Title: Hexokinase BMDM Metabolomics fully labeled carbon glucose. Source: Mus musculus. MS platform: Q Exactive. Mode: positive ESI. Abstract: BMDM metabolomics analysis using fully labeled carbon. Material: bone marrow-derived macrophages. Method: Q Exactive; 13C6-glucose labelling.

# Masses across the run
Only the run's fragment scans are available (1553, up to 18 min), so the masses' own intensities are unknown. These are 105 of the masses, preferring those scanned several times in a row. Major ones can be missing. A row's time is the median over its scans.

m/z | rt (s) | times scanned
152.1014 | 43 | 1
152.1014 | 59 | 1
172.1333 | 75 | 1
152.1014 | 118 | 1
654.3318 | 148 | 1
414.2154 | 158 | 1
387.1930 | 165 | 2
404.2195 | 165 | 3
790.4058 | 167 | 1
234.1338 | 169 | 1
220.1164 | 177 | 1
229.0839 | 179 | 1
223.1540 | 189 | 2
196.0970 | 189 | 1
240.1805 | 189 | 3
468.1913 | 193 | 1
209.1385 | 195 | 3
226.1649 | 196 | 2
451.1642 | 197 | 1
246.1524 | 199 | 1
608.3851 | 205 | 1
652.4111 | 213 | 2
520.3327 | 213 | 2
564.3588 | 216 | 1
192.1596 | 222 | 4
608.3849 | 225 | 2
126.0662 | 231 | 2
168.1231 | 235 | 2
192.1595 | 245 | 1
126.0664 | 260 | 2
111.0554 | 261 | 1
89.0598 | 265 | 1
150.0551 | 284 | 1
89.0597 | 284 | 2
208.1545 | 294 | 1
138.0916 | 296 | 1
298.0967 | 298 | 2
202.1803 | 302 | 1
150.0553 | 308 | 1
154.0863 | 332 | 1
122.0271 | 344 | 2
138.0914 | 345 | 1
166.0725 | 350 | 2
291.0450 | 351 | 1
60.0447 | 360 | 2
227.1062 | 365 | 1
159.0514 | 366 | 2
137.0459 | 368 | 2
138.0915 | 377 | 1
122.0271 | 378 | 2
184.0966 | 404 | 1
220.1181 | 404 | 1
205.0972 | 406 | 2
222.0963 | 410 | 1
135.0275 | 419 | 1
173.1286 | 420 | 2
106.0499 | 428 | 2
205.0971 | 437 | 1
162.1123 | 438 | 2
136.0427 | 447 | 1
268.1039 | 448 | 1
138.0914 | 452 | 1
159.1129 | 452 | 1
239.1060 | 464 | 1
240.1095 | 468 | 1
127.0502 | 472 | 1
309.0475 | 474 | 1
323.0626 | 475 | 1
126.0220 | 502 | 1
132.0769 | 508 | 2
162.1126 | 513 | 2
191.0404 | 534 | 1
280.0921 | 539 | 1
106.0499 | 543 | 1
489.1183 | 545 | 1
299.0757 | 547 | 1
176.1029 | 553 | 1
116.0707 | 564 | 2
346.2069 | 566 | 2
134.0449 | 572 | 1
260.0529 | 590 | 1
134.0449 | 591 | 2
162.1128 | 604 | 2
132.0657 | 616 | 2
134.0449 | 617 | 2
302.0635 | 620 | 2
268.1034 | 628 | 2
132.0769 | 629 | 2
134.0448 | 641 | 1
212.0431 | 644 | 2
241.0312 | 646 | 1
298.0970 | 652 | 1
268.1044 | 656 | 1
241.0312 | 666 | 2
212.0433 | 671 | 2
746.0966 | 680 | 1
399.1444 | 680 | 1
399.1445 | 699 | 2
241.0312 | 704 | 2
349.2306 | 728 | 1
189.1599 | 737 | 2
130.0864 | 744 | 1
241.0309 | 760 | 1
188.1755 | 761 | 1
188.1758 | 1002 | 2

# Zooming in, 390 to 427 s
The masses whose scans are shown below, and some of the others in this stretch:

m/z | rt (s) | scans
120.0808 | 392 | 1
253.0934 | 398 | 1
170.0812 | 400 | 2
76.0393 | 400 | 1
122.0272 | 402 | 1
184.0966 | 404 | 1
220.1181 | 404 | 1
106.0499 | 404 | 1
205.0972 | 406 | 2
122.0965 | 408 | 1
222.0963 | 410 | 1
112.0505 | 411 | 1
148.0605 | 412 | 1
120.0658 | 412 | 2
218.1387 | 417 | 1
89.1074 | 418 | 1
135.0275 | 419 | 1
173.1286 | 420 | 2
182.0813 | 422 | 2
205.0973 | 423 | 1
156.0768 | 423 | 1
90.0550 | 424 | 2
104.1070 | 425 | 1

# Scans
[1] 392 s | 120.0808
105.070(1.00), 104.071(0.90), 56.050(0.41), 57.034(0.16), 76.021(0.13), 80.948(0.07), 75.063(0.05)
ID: Tentative composition C8H10N+. May be an in-source fragment.

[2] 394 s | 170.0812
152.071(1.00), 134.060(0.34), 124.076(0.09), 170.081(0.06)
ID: [M+H]+ of C8H11NO3; best candidate, uncertain: pyridoxine, Cc1ncc(CO)c(CO)c1O. Likely class: Pyridines and derivatives.
Assigned peaks:
- 170.081: precursor
- 152.071: C8H10NO2+ (loss of H2O)
- 134.060: C8H8NO+ (loss of 2 H2O)
- 124.076: C7H10NO+ (loss of CH2O2)
Possible structures for C8H11NO3 [M+H]+ (probability):
- pyridoxine, Cc1ncc(CO)c(CO)c1O: 57%
- not listed: 43%

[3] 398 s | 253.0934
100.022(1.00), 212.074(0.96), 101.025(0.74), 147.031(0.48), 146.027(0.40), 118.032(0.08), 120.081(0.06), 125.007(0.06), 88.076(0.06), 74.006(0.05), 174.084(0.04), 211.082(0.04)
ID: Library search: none. No formula scored well. Small ions: 120.081 C8H10N+, 88.076 C4H10NO+.

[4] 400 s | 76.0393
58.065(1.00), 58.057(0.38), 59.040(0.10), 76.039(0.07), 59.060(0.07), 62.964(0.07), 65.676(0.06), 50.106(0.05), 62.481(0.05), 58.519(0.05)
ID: Tentative composition C2H6NO2+. Some main peaks are unassigned, so the spectrum may be mixed.

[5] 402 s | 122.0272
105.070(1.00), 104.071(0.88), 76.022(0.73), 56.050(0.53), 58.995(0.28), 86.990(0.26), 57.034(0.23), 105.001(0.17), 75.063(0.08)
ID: Composition C3H8NO2S+; not identified further. Likely class: Carboxylic acids and derivatives.
Assigned peaks:
- 105.001: C3H5O2S+ (loss of NH3)
- 86.990: C3H3OS+ (loss of H2O + NH3)
- 76.022: C2H6NS+ (loss of CH2O2)
- 58.995: C2H3S+ (loss of CH5NO2)
- 57.034: C3H5O+ (loss of H3NOS)
- 56.050: C3H6N+ (loss of H2O2S)

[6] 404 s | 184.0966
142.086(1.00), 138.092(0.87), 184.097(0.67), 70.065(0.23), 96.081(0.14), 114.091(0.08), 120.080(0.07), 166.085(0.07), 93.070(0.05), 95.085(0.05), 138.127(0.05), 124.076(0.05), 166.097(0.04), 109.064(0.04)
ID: Ion C9H14NO3+, likely [M+H]+ of C9H13NO3; structure open.
Assigned peaks:
- 184.097: precursor
- 166.085: C9H12NO2+ (loss of H2O)
- 142.086: C7H12NO2+ (loss of C2H2O)
- 138.092: C8H12NO+ (loss of CH2O2)
- 124.076: C7H10NO+ (loss of C2H4O2)
- 120.080: C8H10N+ (loss of CH2O2 + H2O)
- 114.091: C6H12NO+ (loss of C3H2O2)
- 109.064: C7H9O+ (loss of C2H5NO2)
- 96.081: C6H10N+ (loss of C3H4O3)
- 95.085: C7H11+ (loss of C2H3NO3)
- 93.070: C7H9+ (loss of C2H5NO3)
- 70.065: C4H8N+

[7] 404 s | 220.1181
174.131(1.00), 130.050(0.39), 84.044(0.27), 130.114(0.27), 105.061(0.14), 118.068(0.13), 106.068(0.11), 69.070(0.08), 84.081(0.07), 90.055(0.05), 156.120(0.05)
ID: Composition C9H18NO5+; not identified further. Some main peaks are unassigned, so the spectrum may be mixed.

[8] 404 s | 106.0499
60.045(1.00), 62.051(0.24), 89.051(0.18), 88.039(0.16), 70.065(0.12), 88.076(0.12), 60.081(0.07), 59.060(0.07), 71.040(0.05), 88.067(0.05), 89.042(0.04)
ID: Likely SERINE, NC(CO)C(=O)O (C3H7NO3, [M+H]+).
Assigned peaks:
- 88.039: C3H6NO2+ (loss of H2O)
- 60.045: C2H6NO+ (loss of CH2O2)
Possible structures for C3H7NO3 [M+H]+ (probability):
- SERINE, NC(CO)C(=O)O: 72%
- not listed: 28%

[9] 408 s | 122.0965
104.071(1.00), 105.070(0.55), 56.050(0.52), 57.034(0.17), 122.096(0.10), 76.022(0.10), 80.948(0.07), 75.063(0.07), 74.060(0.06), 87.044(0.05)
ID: Composition C8H12N+; not identified further.

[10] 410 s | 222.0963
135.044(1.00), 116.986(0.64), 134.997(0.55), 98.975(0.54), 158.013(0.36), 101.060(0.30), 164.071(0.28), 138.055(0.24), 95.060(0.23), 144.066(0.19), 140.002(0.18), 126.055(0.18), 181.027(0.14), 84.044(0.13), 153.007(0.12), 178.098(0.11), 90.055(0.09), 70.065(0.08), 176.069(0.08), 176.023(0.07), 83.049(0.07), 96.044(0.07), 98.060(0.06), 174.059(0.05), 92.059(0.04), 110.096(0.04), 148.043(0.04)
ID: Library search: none. No formula scored well. Small ions: 144.066 C6H10NO3+, 101.060 C5H9O2+, 98.060 C5H8NO+, 96.044 C5H6NO+, 95.060 C5H7N2+, 90.055 C3H8NO2+, 84.044 C4H6NO+, 83.049 C5H7O+, 70.065 C4H8N+.

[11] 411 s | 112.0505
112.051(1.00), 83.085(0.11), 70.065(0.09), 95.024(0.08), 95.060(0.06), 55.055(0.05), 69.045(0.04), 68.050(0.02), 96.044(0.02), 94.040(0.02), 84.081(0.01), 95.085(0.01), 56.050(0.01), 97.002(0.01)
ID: Ion C4H6N3O+, likely [M+H]+ of C4H5N3O; structure open.

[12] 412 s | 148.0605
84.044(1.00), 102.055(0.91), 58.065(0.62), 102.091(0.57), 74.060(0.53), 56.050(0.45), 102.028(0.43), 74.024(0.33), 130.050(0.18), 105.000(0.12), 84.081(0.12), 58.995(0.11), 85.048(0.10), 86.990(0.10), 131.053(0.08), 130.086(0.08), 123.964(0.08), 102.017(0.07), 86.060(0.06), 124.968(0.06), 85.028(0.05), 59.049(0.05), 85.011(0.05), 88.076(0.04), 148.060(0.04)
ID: Ion C5H10NO4+, likely [M+H]+ of C5H9NO4; structure open. Likely class: Carboxylic acids and derivatives.
Assigned peaks:
- 148.060: precursor
- 130.050: C5H8NO3+ (loss of H2O)
- 102.055: C4H8NO2+ (loss of CH2O2)
- 86.060: C4H8NO+ (loss of CH2O3)
- 85.028: C4H5O2+ (loss of CH5NO2)
- 84.044: C4H6NO+ (loss of CH2O2 + H2O)
- 74.060: C3H8NO+ (loss of C2H2O3)
- 74.024: C2H4NO2+ (loss of C3H6O2)
- 59.049: C3H7O+ (loss of C2H3NO3)
- 58.065: C3H8N+ (loss of C2H2O4)
- 56.050: C3H6N+ (loss of C2H4O4)
Possible structures for C5H9NO4 [M+H]+ (probability):
- threo-beta-Methylaspartic acid, CC(C(=O)O)C(N)C(=O)O: 24%
- 2-amino-4-hydroxy-3-oxopentanoic acid, CC(O)C(=O)C(N)C(=O)O: 17%
- 2-formamido-3-hydroxybutanoic acid, CC(O)C(NC=O)C(=O)O: 6%
- glutamic acid, NC(CCC(=O)O)C(=O)O: 3%
- not listed: 50%

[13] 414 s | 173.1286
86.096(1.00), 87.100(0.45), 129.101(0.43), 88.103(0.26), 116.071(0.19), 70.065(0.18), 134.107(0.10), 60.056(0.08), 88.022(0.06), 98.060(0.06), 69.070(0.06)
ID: Composition C8H17N2O2+; not identified further.
Assigned peaks:
- 129.101: C6H13N2O+ (loss of C2H4O)
- 116.071: C5H10NO2+ (loss of C3H7N)
- 98.060: C5H8NO+ (loss of C3H9NO)
- 86.096: C5H12N+ (loss of C3H5NO2)
- 70.065: C4H8N+
- 69.070: C5H9+

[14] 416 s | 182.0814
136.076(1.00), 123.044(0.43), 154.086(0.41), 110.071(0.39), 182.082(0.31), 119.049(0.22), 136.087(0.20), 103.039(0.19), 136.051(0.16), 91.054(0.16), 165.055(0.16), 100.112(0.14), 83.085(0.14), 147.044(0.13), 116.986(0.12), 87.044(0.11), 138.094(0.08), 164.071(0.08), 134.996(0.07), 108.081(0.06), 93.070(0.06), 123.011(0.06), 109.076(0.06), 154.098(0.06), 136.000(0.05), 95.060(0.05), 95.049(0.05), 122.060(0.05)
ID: Ion C9H12NO3+, likely [M+H]+ of C9H11NO3; structure open.
Assigned peaks:
- 182.082: precursor
- 165.055: C9H9O3+ (loss of NH3)
- 164.071: C9H10NO2+ (loss of H2O)
- 154.086: C8H12NO2+ (loss of CO)
- 147.044: C9H7O2+ (loss of H2O + NH3)
- 136.076: C8H10NO+ (loss of CH2O2)
- 136.051: C8H8O2+•
- 123.044: C7H7O2+ (loss of C2H5NO)
- 122.060: C7H8NO+ (loss of C2H4O2)
- 119.049: C8H7O+ (loss of CH5NO2)
- 108.081: C7H10N+ (loss of C2H2O3)
- 103.039: C4H7O3+ (loss of C5H5N)
- 95.049: C6H7O+ (loss of C3H5NO2)
- 93.070: C7H9+ (loss of C2H3NO3)
- 91.054: C7H7+ (loss of C2H5NO3)
- 87.044: C4H7O2+ (loss of C5H5NO)
- 83.085: C6H11+ (loss of C3HNO3)
Possible structures for C9H11NO3 [M+H]+ (probability):
- Tyrosine, NC(Cc1ccc(O)cc1)C(=O)O: 19%
- not listed: 81%

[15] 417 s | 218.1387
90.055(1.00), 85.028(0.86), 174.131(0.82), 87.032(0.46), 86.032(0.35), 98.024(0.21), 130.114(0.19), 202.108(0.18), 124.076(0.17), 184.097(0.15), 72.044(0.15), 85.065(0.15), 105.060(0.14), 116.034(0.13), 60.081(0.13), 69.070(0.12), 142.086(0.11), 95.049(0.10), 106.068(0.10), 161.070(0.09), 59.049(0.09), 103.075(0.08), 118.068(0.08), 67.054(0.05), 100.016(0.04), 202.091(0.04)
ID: Composition C10H20NO4+; not identified further.
Assigned peaks:
- 202.108: C9H16NO4+ (loss of CH4)
- 184.097: C9H14NO3+
- 142.086: C7H12NO2+ (loss of C3H8O2)
- 124.076: C7H10NO+
- 116.034: C4H6NO3+
- 103.075: C5H11O2+
- 98.024: C4H4NO2+
- 95.049: C6H7O+
- 90.055: C3H8NO2+
- 85.065: C5H9O+
- 85.028: C4H5O2+
- 72.044: C3H6NO+
- 69.070: C5H9+
- 67.054: C5H7+
- 60.081: C3H10N+
- 59.049: C3H7O+

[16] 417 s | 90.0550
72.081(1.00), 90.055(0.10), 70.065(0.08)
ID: Composition C3H8NO2+; not identified further. Some main peaks are unassigned, so the spectrum may be mixed.

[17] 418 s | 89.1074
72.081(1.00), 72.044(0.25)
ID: [M+H]+ of C4H12N2; best candidate, uncertain: Putrescine, NCCCCN. Likely class: Organonitrogen compounds.
Assigned peaks:
- 72.081: C4H10N+ (loss of NH3)
Possible structures for C4H12N2 [M+H]+ (probability):
- Putrescine, NCCCCN: 59%
- not listed: 41%

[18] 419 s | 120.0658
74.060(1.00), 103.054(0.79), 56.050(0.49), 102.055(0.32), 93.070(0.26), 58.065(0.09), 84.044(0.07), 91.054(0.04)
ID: Ion C4H10NO3+, likely [M+H]+ of C4H9NO3; structure open. Likely class: Carboxylic acids and derivatives.
Assigned peaks:
- 102.055: C4H8NO2+ (loss of H2O)
- 84.044: C4H6NO+ (loss of 2 H2O)
- 74.060: C3H8NO+ (loss of CH2O2)
- 58.065: C3H8N+ (loss of CH2O3)
- 56.050: C3H6N+ (loss of CH2O2 + H2O)
Possible structures for C4H9NO3 [M+H]+ (probability):
- threonine, CC(O)C(N)C(=O)O: 37%
- O=C(O)CNCCO: 7%
- not listed: 56%

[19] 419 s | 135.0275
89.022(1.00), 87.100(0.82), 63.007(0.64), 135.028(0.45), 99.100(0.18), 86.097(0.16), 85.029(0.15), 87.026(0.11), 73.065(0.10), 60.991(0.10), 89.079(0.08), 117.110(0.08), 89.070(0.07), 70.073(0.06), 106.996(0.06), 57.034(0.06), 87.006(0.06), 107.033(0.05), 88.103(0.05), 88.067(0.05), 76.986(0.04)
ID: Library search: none. No formula scored well. Losses from the precursor: CH2O2 to 89.022. Small ions: 85.029 C4H5O2+, 57.034 C3H5O+.

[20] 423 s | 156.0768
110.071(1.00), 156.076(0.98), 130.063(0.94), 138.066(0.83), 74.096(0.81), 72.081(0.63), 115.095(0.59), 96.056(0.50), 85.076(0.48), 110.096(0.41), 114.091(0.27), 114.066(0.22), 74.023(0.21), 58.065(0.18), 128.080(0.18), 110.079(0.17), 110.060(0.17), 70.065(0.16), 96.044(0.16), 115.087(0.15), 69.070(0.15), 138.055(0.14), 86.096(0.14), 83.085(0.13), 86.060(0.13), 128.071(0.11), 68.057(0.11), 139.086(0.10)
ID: Tentatively histidine, NC(Cc1c[nH]cn1)C(=O)O or a related isomer (C6H9N3O2, [M+H]+).
Assigned peaks:
- 156.076: precursor
- 138.066: C6H8N3O+ (loss of H2O)
- 114.066: C4H8N3O+ (loss of C2H2O)
- 110.071: C5H8N3+ (loss of CH2O2)
- 96.056: C4H6N3+ (loss of C2H4O2)
- 96.044: C5H6NO+ (loss of CH4N2O)
- 86.060: C4H8NO+ (loss of C2H2N2O)
- 85.076: C4H9N2+ (loss of C2HNO2)
- 74.023: C2H4NO2+ (loss of C4H6N2)
- 72.081: C4H10N+ (loss of C2N2O2)
- 70.065: C4H8N+ (loss of C2H2N2O2)
- 69.070: C5H9+ (loss of CHN3O2)
- 58.065: C3H8N+ (loss of C3H2N2O2)
Possible structures for C6H9N3O2 [M+H]+ (probability):
- histidine, NC(Cc1c[nH]cn1)C(=O)O: 43%
- NC(Cc1cn2n1C2)C(=O)O: 4%
- not listed: 53%

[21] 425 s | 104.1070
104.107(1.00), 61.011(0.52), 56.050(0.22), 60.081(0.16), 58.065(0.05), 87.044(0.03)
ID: Composition C5H14NO+; not identified further.

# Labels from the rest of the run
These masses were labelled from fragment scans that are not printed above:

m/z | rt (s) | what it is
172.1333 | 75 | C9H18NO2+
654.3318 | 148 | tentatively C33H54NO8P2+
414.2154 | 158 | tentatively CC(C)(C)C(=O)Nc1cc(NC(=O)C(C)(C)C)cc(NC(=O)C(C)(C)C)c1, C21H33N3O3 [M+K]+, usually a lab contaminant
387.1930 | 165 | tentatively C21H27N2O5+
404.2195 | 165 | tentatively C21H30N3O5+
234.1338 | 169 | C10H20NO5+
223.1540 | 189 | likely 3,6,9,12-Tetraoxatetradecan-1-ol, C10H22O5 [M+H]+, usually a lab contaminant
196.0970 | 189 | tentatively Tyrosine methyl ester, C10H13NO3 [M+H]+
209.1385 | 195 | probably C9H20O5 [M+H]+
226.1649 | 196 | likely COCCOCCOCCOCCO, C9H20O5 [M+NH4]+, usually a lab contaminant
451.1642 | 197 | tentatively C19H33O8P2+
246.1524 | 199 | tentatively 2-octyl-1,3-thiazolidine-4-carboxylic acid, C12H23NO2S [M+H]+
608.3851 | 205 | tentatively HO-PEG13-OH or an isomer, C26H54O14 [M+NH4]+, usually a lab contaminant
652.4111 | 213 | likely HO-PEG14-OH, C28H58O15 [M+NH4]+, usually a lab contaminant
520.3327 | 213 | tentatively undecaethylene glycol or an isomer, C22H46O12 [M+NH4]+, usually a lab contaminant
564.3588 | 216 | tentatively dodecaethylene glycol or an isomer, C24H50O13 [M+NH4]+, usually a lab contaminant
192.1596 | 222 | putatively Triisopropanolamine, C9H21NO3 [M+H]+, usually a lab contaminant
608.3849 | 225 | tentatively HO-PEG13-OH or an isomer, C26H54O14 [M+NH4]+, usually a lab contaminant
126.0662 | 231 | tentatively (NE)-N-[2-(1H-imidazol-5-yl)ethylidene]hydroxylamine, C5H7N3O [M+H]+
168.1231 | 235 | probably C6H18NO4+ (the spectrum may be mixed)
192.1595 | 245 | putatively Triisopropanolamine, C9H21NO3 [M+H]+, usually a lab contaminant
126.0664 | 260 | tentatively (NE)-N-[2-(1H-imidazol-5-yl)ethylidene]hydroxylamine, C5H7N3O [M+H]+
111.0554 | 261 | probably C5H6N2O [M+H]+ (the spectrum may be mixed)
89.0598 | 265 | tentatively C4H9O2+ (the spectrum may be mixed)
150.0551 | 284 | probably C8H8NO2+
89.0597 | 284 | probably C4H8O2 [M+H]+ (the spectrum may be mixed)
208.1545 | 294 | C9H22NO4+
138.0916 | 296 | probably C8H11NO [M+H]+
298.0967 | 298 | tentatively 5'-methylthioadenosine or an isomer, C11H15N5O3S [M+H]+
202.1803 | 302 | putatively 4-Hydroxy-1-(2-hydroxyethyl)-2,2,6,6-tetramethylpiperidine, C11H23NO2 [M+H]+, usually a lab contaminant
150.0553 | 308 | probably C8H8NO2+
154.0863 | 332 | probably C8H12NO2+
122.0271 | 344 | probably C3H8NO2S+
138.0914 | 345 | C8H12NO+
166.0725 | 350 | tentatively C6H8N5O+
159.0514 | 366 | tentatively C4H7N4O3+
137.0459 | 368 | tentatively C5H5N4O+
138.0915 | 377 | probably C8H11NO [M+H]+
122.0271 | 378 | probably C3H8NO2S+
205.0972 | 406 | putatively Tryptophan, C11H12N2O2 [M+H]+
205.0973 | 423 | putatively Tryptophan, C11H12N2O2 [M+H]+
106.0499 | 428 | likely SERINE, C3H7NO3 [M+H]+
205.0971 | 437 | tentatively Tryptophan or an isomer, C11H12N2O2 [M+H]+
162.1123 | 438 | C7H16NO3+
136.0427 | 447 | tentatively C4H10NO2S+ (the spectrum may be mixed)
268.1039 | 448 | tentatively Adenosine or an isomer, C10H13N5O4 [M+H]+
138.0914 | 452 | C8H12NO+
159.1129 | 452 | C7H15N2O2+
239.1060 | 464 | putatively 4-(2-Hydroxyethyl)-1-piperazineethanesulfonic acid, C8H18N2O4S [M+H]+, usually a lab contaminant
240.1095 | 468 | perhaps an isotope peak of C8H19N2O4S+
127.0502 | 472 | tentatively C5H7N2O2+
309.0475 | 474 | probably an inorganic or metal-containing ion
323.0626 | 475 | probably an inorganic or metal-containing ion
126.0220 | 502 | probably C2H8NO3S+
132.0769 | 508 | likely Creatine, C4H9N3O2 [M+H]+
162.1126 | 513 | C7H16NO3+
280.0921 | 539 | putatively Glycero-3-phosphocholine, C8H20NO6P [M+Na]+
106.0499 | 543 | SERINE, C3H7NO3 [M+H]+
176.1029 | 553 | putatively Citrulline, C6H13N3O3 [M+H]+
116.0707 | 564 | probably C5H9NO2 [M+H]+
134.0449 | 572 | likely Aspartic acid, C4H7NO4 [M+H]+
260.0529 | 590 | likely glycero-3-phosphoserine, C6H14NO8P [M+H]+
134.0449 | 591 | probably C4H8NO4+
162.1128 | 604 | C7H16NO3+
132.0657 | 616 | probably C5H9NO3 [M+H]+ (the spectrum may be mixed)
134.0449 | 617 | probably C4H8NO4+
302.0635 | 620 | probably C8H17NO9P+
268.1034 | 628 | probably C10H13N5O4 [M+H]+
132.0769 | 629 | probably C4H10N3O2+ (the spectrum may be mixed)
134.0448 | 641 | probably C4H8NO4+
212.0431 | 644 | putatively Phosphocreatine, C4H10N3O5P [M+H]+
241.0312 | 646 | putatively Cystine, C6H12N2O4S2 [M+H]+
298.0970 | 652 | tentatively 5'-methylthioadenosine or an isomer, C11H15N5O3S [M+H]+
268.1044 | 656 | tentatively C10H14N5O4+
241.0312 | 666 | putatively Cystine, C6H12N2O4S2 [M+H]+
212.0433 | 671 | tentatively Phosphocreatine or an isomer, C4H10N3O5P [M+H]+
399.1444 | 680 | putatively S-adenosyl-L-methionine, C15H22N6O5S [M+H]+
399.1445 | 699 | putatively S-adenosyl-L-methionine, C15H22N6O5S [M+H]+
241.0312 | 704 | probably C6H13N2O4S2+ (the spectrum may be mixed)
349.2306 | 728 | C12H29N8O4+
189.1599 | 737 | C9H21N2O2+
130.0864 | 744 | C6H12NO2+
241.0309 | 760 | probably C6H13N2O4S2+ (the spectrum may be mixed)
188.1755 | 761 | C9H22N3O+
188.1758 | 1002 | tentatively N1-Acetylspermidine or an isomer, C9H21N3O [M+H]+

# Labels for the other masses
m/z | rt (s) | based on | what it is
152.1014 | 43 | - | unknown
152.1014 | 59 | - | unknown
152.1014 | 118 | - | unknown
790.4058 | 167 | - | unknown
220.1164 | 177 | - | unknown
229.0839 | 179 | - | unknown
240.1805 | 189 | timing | probably [M+NH4]+ of the molecule that gives 223.1540 (likely 3,6,9,12-Tetraoxatetradecan-1-ol), usually a lab contaminant
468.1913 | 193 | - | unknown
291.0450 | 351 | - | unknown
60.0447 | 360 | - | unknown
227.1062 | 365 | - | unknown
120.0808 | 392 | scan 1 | tentatively C8H10N+
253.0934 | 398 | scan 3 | unknown
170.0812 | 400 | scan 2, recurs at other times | tentatively pyridoxine, C8H11NO3 [M+H]+ (perhaps background, or a peak's tail)
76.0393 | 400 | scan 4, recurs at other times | tentatively C2H6NO2+ (the spectrum may be mixed) (perhaps background, or a peak's tail)
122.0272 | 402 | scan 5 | C3H8NO2S+
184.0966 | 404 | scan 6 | probably C9H13NO3 [M+H]+
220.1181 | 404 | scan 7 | probably C9H18NO5+ (the spectrum may be mixed)
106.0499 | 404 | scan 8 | likely SERINE, C3H7NO3 [M+H]+
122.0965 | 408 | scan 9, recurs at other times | probably C8H12N+ (perhaps background, or a peak's tail)
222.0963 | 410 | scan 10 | unknown
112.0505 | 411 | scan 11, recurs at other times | probably C4H5N3O [M+H]+ (perhaps background, or a peak's tail)
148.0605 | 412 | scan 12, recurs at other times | probably C5H9NO4 [M+H]+ (perhaps background, or a peak's tail)
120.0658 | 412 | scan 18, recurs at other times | probably C4H9NO3 [M+H]+ (perhaps background, or a peak's tail)
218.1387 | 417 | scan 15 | C10H20NO4+
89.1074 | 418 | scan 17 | tentatively Putrescine, C4H12N2 [M+H]+
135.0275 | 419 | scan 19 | unknown
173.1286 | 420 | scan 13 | C8H17N2O2+
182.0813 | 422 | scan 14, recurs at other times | probably C9H11NO3 [M+H]+ (perhaps background, or a peak's tail)
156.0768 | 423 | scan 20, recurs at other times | tentatively histidine or an isomer, C6H9N3O2 [M+H]+ (perhaps background, or a peak's tail)
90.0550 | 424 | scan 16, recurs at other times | probably C3H8NO2+ (the spectrum may be mixed) (perhaps background, or a peak's tail)
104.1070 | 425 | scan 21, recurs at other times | probably C5H14NO+ (perhaps background, or a peak's tail)
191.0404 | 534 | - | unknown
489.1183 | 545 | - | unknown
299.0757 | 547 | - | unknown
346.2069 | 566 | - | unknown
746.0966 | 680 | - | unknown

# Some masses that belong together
- At 189 s, 2 masses probably come from one molecule, likely 3,6,9,12-Tetraoxatetradecan-1-ol (C10H22O5), usually a lab contaminant: 223.1540 [M+H]+ and 240.1805 [M+NH4]+.